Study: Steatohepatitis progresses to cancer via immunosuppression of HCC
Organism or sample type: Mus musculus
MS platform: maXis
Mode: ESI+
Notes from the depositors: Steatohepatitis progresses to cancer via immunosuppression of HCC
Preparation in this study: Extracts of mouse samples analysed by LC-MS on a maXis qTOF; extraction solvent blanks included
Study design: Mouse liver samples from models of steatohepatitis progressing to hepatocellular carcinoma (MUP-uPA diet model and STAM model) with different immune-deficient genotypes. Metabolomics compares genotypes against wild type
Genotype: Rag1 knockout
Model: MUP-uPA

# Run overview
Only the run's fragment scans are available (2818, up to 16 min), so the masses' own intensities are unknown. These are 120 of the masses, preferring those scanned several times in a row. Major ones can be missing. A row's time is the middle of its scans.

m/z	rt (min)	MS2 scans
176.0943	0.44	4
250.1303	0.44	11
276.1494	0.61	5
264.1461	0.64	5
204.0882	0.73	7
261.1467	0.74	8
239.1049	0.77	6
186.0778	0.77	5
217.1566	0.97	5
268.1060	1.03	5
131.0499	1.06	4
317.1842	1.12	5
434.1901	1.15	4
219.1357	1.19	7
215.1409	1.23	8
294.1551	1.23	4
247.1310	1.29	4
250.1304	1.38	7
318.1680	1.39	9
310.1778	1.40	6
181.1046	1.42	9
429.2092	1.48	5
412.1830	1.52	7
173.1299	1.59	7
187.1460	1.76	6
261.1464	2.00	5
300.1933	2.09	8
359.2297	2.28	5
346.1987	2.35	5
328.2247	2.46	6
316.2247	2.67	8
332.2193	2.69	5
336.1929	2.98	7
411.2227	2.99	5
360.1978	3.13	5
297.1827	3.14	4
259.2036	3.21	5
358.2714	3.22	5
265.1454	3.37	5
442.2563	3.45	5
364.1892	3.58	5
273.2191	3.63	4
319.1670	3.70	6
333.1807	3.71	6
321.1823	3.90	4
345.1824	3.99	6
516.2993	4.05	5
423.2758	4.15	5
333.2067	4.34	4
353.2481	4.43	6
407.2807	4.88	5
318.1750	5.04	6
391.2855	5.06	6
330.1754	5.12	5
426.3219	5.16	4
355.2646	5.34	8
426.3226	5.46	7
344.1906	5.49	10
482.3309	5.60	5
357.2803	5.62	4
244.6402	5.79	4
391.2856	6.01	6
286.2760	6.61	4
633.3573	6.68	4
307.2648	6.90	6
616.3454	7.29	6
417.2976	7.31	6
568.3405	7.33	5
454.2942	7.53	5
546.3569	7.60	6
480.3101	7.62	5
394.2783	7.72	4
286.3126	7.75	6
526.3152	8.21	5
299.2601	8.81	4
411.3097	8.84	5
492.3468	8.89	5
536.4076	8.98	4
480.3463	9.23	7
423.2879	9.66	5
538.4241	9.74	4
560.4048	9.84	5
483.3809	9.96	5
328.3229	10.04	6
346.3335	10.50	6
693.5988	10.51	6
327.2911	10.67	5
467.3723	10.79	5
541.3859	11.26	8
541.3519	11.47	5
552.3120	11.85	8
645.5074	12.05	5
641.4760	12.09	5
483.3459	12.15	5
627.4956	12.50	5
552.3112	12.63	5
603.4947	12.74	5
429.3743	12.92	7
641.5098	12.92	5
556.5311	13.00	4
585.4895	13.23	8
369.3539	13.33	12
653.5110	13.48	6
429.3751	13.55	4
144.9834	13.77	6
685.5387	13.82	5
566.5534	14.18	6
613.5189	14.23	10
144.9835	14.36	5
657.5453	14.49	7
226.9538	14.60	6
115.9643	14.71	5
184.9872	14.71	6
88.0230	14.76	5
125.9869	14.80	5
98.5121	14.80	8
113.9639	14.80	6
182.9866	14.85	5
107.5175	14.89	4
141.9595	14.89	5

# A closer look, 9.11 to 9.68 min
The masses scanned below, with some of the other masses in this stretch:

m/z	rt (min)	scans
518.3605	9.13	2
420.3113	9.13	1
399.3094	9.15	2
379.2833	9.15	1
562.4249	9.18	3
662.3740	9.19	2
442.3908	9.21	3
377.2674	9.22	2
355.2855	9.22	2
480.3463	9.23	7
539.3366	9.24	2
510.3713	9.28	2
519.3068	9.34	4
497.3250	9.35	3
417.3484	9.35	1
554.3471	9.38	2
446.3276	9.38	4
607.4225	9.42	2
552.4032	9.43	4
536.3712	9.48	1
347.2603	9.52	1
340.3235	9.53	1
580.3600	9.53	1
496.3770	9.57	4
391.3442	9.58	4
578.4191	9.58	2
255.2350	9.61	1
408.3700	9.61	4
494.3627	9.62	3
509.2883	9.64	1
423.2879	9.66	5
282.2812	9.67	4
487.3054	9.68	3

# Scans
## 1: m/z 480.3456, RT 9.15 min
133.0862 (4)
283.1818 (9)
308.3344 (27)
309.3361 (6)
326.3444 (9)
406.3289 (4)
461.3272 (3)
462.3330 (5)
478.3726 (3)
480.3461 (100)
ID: Best ion formula, uncertain: C24H51NO6P+.
Annotated peaks:
  308.3344 C21H42N+
  326.3444 C21H44NO+
  462.3330 C24H49NO5P+
  480.3461 C24H51NO6P+ precursor

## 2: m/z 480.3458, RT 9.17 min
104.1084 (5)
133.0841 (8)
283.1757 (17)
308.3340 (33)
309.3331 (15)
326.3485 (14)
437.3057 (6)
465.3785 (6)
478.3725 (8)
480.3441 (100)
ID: Best ion formula, uncertain: C24H51NO6P+.

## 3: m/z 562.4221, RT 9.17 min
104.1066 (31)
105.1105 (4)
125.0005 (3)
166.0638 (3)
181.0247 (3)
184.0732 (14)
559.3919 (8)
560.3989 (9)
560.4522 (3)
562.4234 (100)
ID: A weak lead: LPC O-22:2, C30H60NO6P, [M+H]+.
Annotated peaks:
  104.1066 C5H14NO+
  125.0005 C2H6O4P+
  166.0638 C5H13NO3P+
  184.0732 C5H15NO4P+
  562.4234 C30H61NO6P+ precursor

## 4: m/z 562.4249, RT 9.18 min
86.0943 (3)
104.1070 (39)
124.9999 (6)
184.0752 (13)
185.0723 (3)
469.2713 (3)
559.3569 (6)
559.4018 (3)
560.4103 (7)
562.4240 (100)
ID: A weak lead: LPC O-22:2, C30H60NO6P, [M+H]+.
Annotated peaks:
  104.1070 C5H14NO+
  124.9999 C2H6O4P+
  562.4240 C30H61NO6P+ precursor

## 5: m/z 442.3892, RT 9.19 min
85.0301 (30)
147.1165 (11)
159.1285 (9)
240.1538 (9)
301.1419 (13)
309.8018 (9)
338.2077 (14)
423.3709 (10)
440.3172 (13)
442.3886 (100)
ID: Low-mass fragments fit 85.0301 C4H5O2+.

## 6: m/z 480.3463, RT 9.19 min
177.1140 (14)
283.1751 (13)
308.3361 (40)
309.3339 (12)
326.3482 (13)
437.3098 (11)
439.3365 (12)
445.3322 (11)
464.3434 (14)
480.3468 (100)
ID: Best ion formula, uncertain: C24H51NO6P+. A better scan would help confirm this.

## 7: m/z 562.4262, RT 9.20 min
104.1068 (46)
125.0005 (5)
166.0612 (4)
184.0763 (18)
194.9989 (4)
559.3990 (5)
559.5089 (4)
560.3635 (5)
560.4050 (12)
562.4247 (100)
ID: A weak lead: LPC O-22:2, C30H60NO6P, [M+H]+.
Annotated peaks:
  104.1068 C5H14NO+
  125.0005 C2H6O4P+
  184.0763 C12H10NO+
  562.4247 C30H61NO6P+ precursor

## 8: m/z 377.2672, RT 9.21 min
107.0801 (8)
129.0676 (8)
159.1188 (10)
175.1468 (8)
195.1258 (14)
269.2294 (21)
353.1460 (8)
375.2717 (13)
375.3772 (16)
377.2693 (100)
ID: The ion is C21H38NaO4+. This ion alone may not settle the call.

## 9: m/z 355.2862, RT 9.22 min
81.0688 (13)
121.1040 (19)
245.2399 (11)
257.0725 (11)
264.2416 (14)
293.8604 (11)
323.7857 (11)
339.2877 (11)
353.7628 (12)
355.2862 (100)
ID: Best ion formula, uncertain: C21H39O4+.

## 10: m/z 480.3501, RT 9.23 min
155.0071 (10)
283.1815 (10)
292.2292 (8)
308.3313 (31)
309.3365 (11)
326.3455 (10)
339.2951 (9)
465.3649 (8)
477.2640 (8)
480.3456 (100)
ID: The ion is C24H51NO6P+. A better scan would help confirm this.

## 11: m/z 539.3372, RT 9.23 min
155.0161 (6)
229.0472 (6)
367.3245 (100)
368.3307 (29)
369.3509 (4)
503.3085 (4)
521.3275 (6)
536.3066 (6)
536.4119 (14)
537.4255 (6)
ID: Likely the lipid LPG 20:1 (C26H51O9P, [M+H]+).
Annotated peaks:
  229.0472 C6H14O7P+
  367.3245 C23H43O3+
  521.3275 C26H50O8P+

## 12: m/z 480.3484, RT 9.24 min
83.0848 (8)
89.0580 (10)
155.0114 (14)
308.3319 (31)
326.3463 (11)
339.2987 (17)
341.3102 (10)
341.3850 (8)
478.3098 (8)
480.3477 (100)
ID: Best ion formula, uncertain: C24H51NO6P+. A better scan would help confirm this.
Annotated peaks:
  83.0848 C6H11+
  155.0114 C3H8O5P+
  308.3319 C21H42N+
  326.3463 C21H44NO+
  341.3102 C21H41O3+

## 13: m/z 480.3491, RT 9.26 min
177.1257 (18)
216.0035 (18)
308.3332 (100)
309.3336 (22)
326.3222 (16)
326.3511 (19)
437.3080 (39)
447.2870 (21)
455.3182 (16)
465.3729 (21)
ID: Not annotated.

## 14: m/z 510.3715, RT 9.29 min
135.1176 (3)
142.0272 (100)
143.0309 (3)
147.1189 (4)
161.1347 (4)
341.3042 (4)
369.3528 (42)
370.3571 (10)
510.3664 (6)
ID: [M+H]+ of C29H52NO4P; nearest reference CC(C)CCCC(C)C1CCC2C3CC=C4CC(OP(=O)(O)OCCN)CCC4(C)C3CCC12C, or a close isomer.
Annotated peaks:
  135.1176 C10H15+
  142.0272 C2H9NO4P+
  147.1189 C11H15+
  161.1347 C12H17+
  369.3528 C27H45+

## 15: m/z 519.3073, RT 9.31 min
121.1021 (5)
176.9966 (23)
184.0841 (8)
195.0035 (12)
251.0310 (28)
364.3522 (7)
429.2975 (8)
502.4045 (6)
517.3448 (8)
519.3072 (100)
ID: Best ion formula, uncertain: C24H49NaO8P+. A better scan would help confirm this.
Annotated peaks:
  121.1021 C9H13+
  195.0035 C3H9NaO6P+
  429.2975 C20H46O7P+
  519.3072 C24H49NaO8P+ precursor

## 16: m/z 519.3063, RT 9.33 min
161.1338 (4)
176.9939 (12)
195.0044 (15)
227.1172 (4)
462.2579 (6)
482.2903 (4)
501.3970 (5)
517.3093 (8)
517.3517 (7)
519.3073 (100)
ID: Best ion formula, uncertain: C24H49NaO8P+. A better scan would help confirm this.
Annotated peaks:
  161.1338 C12H17+
  519.3073 C24H49NaO8P+ precursor

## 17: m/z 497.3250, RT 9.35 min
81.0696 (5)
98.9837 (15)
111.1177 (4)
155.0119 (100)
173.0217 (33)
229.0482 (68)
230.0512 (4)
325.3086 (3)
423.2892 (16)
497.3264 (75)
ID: Likely the lipid LPG O-18:1 (C24H49O8P, [M+H]+).
Annotated peaks:
  81.0696 C6H9+
  98.9837 H4O4P+
  111.1177 C8H15+
  173.0217 C3H10O6P+
  423.2892 C21H44O6P+
  497.3264 C24H50O8P+ precursor

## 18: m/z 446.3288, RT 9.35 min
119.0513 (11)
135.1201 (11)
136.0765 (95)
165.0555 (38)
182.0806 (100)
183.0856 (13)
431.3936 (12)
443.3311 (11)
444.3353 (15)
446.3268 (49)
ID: The ion is C27H44NO4+.
Annotated peaks:
  119.0513 C8H7O+
  136.0765 C8H10NO+
  165.0555 C9H9O3+
  182.0806 C9H12NO3+
  446.3268 C27H44NO4+ precursor

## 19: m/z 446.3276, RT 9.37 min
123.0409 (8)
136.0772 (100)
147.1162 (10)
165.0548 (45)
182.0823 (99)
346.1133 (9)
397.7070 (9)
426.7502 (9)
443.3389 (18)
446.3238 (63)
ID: The ion is C27H44NO4+. Class: Carboxylic acids and derivatives.
Annotated peaks:
  136.0772 C8H10NO+
  147.1162 C11H15+
  165.0548 C9H9O3+
  182.0823 C9H12NO3+
  446.3238 C27H44NO4+ precursor

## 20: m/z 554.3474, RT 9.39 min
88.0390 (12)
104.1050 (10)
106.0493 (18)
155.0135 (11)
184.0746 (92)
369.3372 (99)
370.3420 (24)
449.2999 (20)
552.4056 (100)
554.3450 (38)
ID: The ion is C26H53NO9P+.
Annotated peaks:
  88.0390 C3H6NO2+
  106.0493 C3H8NO3+
  369.3372 C23H45O3+
  554.3450 C26H53NO9P+ precursor

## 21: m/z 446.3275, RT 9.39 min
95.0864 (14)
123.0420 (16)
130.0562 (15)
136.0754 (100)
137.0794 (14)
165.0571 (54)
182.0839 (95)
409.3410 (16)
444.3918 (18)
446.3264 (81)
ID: The ion is C27H44NO4+.
Annotated peaks:
  95.0864 C7H11+
  136.0754 C8H10NO+
  165.0571 C9H9O3+
  182.0839 C9H12NO3+
  446.3264 C27H44NO4+ precursor

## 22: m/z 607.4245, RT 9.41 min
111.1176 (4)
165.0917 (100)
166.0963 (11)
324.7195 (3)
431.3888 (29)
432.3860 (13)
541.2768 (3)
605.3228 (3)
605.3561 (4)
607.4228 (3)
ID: C35H59O8+; most likely C35H58O8 as [M+H]+. No structure assigned. Class: Prenol lipids.
Candidates for C35H58O8 [M+H]+, with the chance of each:
  Cc1c(C)c2c(c(C)c1OC1OC(C(=O)O)C(O)C(O)C1O)CCC(C)(CCCC(C)CCCC(C)CCCC(C)C)O2 (in silico) (0.20)
  not listed (0.80)
Annotated peaks:
  111.1176 C8H15+
  165.0917 C10H13O2+
  431.3888 C29H51O2+
  607.4228 C35H59O8+ precursor

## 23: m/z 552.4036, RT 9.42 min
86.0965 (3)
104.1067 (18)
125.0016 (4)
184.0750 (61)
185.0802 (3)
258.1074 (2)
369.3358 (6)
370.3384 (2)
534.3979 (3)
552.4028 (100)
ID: LPC 20:0, C28H58NO7P, [M+H]+; lysophosphatidylcholine by its class-specific fragments. The spectrum gives chain length, not branching or attachment site.
Annotated peaks:
  86.0965 C5H12N+
  104.1067 C5H14NO+
  125.0016 C2H6O4P+
  369.3358 C23H45O3+
  534.3979 C28H57NO6P+
  552.4028 C28H59NO7P+ precursor

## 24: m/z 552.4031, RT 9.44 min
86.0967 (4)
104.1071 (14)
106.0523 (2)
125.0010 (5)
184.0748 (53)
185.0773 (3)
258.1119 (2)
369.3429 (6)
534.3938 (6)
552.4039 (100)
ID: lysophosphatidylcholine; LPC 20:0; C28H58NO7P; [M+H]+.
Annotated peaks:
  86.0967 C5H12N+
  104.1071 C5H14NO+
  125.0010 C2H6O4P+
  534.3938 C28H57NO6P+
  552.4039 C28H59NO7P+ precursor

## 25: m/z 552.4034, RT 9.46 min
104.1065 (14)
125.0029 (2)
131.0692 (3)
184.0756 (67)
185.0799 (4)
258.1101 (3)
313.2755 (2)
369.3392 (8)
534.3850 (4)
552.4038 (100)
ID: lysophosphatidylcholine; LPC 20:0; C28H58NO7P; [M+H]+.
Annotated peaks:
  104.1065 C5H14NO+
  131.0692 C6H11O3+
  369.3392 C23H45O3+
  552.4038 C28H59NO7P+ precursor

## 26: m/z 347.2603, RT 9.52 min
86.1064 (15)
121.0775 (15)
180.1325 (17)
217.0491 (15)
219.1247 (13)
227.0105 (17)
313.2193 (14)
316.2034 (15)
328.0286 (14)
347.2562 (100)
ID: Best ion formula, uncertain: C22H35O3+. A better scan would help confirm this. Some main peaks are unassigned, so the spectrum may be mixed.

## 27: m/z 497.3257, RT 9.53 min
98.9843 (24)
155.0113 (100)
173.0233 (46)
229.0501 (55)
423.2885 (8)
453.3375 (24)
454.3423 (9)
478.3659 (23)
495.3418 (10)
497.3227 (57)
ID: A weak lead: LPG O-18:1, C24H49O8P, [M+H]+. A better scan would help confirm this.
Annotated peaks:
  98.9843 H4O4P+
  155.0113 C3H8O5P+
  423.2885 C21H44O6P+
  453.3375 C23H50O6P+
  497.3227 C24H50O8P+ precursor

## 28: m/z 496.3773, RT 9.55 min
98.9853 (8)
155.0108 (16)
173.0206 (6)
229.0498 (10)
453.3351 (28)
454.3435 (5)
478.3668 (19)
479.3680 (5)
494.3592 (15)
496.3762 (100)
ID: A weak lead: LPE O-20:0, C25H54NO6P, [M+H]+.
Annotated peaks:
  98.9853 H4O4P+
  155.0108 C3H8O5P+
  173.0206 C3H10O6P+
  453.3351 C23H50O6P+
  478.3668 C25H53NO5P+
  496.3762 C25H55NO6P+ precursor

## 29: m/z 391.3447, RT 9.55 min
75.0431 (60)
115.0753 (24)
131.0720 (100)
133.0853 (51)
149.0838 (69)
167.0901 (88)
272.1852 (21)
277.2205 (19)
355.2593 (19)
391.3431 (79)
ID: The ion is C22H47O5+. A better scan would help confirm this.

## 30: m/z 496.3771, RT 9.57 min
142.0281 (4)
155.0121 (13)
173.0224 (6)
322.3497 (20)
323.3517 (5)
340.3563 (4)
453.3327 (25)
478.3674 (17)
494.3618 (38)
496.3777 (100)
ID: The ion is C25H55NO6P+.
Annotated peaks:
  322.3497 C22H44N+
  340.3563 C22H46NO+
  453.3327 C23H50O6P+
  478.3674 C25H53NO5P+
  496.3777 C25H55NO6P+ precursor

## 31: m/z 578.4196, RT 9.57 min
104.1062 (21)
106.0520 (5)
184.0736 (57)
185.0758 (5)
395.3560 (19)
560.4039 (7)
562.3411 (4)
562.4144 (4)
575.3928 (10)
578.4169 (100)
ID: lysophosphatidylcholine; LPC 22:1; C30H60NO7P; [M+H]+.
Annotated peaks:
  104.1062 C5H14NO+
  106.0520 C3H8NO3+
  184.0736 C5H15NO4P+
  395.3560 C25H47O3+
  560.4039 C30H59NO6P+
  578.4169 C30H61NO7P+ precursor

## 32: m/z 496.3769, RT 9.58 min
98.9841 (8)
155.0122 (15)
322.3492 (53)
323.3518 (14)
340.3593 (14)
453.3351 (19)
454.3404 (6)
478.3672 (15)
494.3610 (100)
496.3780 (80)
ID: The ion is C25H55NO6P+.
Annotated peaks:
  98.9841 H4O4P+
  322.3492 C22H44N+
  340.3593 C22H46NO+
  453.3351 C23H50O6P+
  478.3672 C25H53NO5P+
  496.3780 C25H55NO6P+ precursor

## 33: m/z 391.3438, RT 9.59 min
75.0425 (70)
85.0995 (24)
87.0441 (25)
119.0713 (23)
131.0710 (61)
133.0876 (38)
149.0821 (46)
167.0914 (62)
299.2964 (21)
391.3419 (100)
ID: C22H47O5+; most likely C22H46O5 as [M+H]+. No structure assigned.
Candidates for C22H46O5 [M+H]+, with the chance of each:
  CC(C)CCCC(C)CCCC(C)CCCOCC(O)COCC(O)CO (0.24)
  3-(3-hexadecoxy-2-hydroxypropoxy)propane-1,2-diol, CCCCCCCCCCCCCCCCOCC(O)COCC(O)CO (0.21)
  3-(2-hexadecoxy-3-hydroxypropoxy)propane-1,2-diol, CCCCCCCCCCCCCCCCOC(CO)COCC(O)CO (0.04)
  not listed (0.51)
Annotated peaks:
  87.0441 C4H7O2+
  119.0713 C5H11O3+
  131.0710 C6H11O3+
  149.0821 C6H13O4+
  167.0914 C6H15O5+
  299.2964 C19H39O2+
  391.3419 C22H47O5+ precursor

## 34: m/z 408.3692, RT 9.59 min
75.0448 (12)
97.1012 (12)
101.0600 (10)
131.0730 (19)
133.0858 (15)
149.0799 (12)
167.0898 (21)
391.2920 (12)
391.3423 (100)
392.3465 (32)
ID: Elutes with scan 33, and the two masses fit one molecule, C22H46O5, as [M+H]+ there and [M+NH4]+ here. So this ion is probably C22H50NO5+.
Annotated peaks:
  75.0448 C3H7O2+
  97.1012 C7H13+
  101.0600 C5H9O2+
  149.0799 C6H13O4+
  391.3423 C22H47O5+

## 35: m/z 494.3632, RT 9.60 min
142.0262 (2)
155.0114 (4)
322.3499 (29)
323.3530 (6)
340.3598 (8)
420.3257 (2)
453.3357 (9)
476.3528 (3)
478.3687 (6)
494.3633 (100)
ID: The ion is C25H53NO6P+.
Annotated peaks:
  142.0262 C2H9NO4P+
  155.0114 C3H8O5P+
  322.3499 C22H44N+
  340.3598 C22H46NO+
  420.3257 C22H47NO4P+
  453.3357 C23H50O6P+
  476.3528 C25H51NO5P+
  494.3633 C25H53NO6P+ precursor

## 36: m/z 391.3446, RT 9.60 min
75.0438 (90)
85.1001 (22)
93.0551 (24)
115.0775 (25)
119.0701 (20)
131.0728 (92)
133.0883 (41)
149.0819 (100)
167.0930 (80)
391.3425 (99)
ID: C22H47O5+; most likely C22H46O5 as [M+H]+. No structure assigned.
Candidates for C22H46O5 [M+H]+, with the chance of each:
  CC(C)CCCC(C)CCCC(C)CCCOCC(O)COCC(O)CO (0.24)
  3-(3-hexadecoxy-2-hydroxypropoxy)propane-1,2-diol, CCCCCCCCCCCCCCCCOCC(O)COCC(O)CO (0.21)
  3-(2-hexadecoxy-3-hydroxypropoxy)propane-1,2-diol, CCCCCCCCCCCCCCCCOC(CO)COCC(O)CO (0.04)
  not listed (0.51)
Annotated peaks:
  75.0438 C3H7O2+
  85.1001 C6H13+
  93.0551 C3H9O3+
  115.0775 C6H11O2+
  119.0701 C5H11O3+
  149.0819 C6H13O4+
  167.0930 C6H15O5+
  391.3425 C22H47O5+ precursor

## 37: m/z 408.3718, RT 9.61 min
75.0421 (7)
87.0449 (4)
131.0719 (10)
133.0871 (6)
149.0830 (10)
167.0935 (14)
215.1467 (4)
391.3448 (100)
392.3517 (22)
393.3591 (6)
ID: Comes out with scan 33, and together they fit one molecule, C22H46O5, as [M+H]+ there and [M+NH4]+ here. That would make the ion C22H50NO5+.
Annotated peaks:
  87.0449 C4H7O2+
  131.0719 C6H11O3+
  149.0830 C6H13O4+
  167.0935 C6H15O5+
  391.3448 C22H47O5+

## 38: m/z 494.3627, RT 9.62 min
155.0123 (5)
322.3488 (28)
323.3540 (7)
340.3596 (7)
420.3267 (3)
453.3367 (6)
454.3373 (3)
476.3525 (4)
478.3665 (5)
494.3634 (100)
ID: C25H52NO6P, [M+H]+: LPE O-20:1 or an isomer (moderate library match).
Annotated peaks:
  322.3488 C22H44N+
  340.3596 C22H46NO+
  420.3267 C22H47NO4P+
  476.3525 C25H51NO5P+
  494.3634 C25H53NO6P+ precursor

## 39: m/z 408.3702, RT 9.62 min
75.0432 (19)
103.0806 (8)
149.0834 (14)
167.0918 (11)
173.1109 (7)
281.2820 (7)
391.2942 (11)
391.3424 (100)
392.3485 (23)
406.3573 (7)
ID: Appears at about the same time as scan 33, and together they fit one molecule, C22H46O5, as [M+H]+ there and [M+NH4]+ here. That would make the ion C22H50NO5+.
Annotated peaks:
  75.0432 C3H7O2+
  167.0918 C6H15O5+
  391.3424 C22H47O5+

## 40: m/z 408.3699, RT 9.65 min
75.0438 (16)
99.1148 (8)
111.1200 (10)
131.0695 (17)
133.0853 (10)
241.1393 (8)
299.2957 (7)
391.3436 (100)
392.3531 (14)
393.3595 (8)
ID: Elutes with scan 33, and the two masses fit one molecule, C22H46O5, as [M+H]+ there and [M+NH4]+ here. So this ion is probably C22H50NO5+.
Annotated peaks:
  75.0438 C3H7O2+
  131.0695 C6H11O3+
  299.2957 C19H39O2+
  391.3436 C22H47O5+

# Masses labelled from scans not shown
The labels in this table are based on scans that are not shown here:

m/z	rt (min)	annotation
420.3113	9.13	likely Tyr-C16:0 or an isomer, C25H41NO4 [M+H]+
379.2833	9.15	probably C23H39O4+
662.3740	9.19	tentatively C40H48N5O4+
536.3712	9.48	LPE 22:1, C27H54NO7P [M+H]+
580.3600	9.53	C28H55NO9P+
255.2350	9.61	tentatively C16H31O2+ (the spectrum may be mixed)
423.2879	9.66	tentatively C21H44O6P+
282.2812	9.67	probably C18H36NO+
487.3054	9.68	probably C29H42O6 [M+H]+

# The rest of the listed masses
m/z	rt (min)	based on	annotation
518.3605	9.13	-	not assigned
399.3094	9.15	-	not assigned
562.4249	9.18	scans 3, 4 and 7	tentatively LPC O-22:2, C30H60NO6P [M+H]+
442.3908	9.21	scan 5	not assigned
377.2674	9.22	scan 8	probably C21H38NaO4+
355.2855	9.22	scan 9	tentatively C21H39O4+
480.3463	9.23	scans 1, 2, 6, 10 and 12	tentatively C24H51NO6P+
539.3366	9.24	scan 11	likely LPG 20:1, C26H51O9P [M+H]+
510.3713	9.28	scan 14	tentatively CC(C)CCCC(C)C1CCC2C3CC=C4CC(OP(=O)(O)OCCN)CCC4(C)C3CCC12C or an isomer, C29H52NO4P [M+H]+
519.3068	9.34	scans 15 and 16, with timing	probably [M+Na]+ of the molecule that gives 497.3250 (likely LPG O-18:1)
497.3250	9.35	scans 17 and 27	likely LPG O-18:1, C24H49O8P [M+H]+
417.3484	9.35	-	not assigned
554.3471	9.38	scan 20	C26H53NO9P+
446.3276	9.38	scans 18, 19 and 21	C27H44NO4+
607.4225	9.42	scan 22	probably C35H58O8 [M+H]+
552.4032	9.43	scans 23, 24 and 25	LPC 20:0, C28H58NO7P [M+H]+
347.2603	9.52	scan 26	tentatively C22H35O3+ (the spectrum may be mixed)
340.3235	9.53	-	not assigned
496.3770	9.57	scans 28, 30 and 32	tentatively LPE O-20:0, C25H54NO6P [M+H]+
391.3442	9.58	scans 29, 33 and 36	probably C22H46O5 [M+H]+
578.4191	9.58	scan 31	LPC 22:1, C30H60NO7P [M+H]+
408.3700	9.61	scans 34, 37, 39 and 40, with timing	probably [M+NH4]+ of the molecule that gives 391.3442 (C22H46O5)
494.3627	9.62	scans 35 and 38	tentatively LPE O-20:1 or an isomer, C25H52NO6P [M+H]+
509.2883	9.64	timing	probably [M+Na]+ of the molecule that gives 487.3054 (C29H42O6)

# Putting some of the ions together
- At 9.35 min, 2 masses probably come from one molecule, likely LPG O-18:1 (C24H49O8P): 497.3250 [M+H]+ and 519.3068 [M+Na]+.
- At 9.58 min, 2 masses probably come from one molecule, C22H46O5: 391.3442 [M+H]+ and 408.3700 [M+NH4]+.
- At 9.68 min, 2 masses probably come from one molecule, C29H42O6: 487.3054 [M+H]+ and 509.2883 [M+Na]+.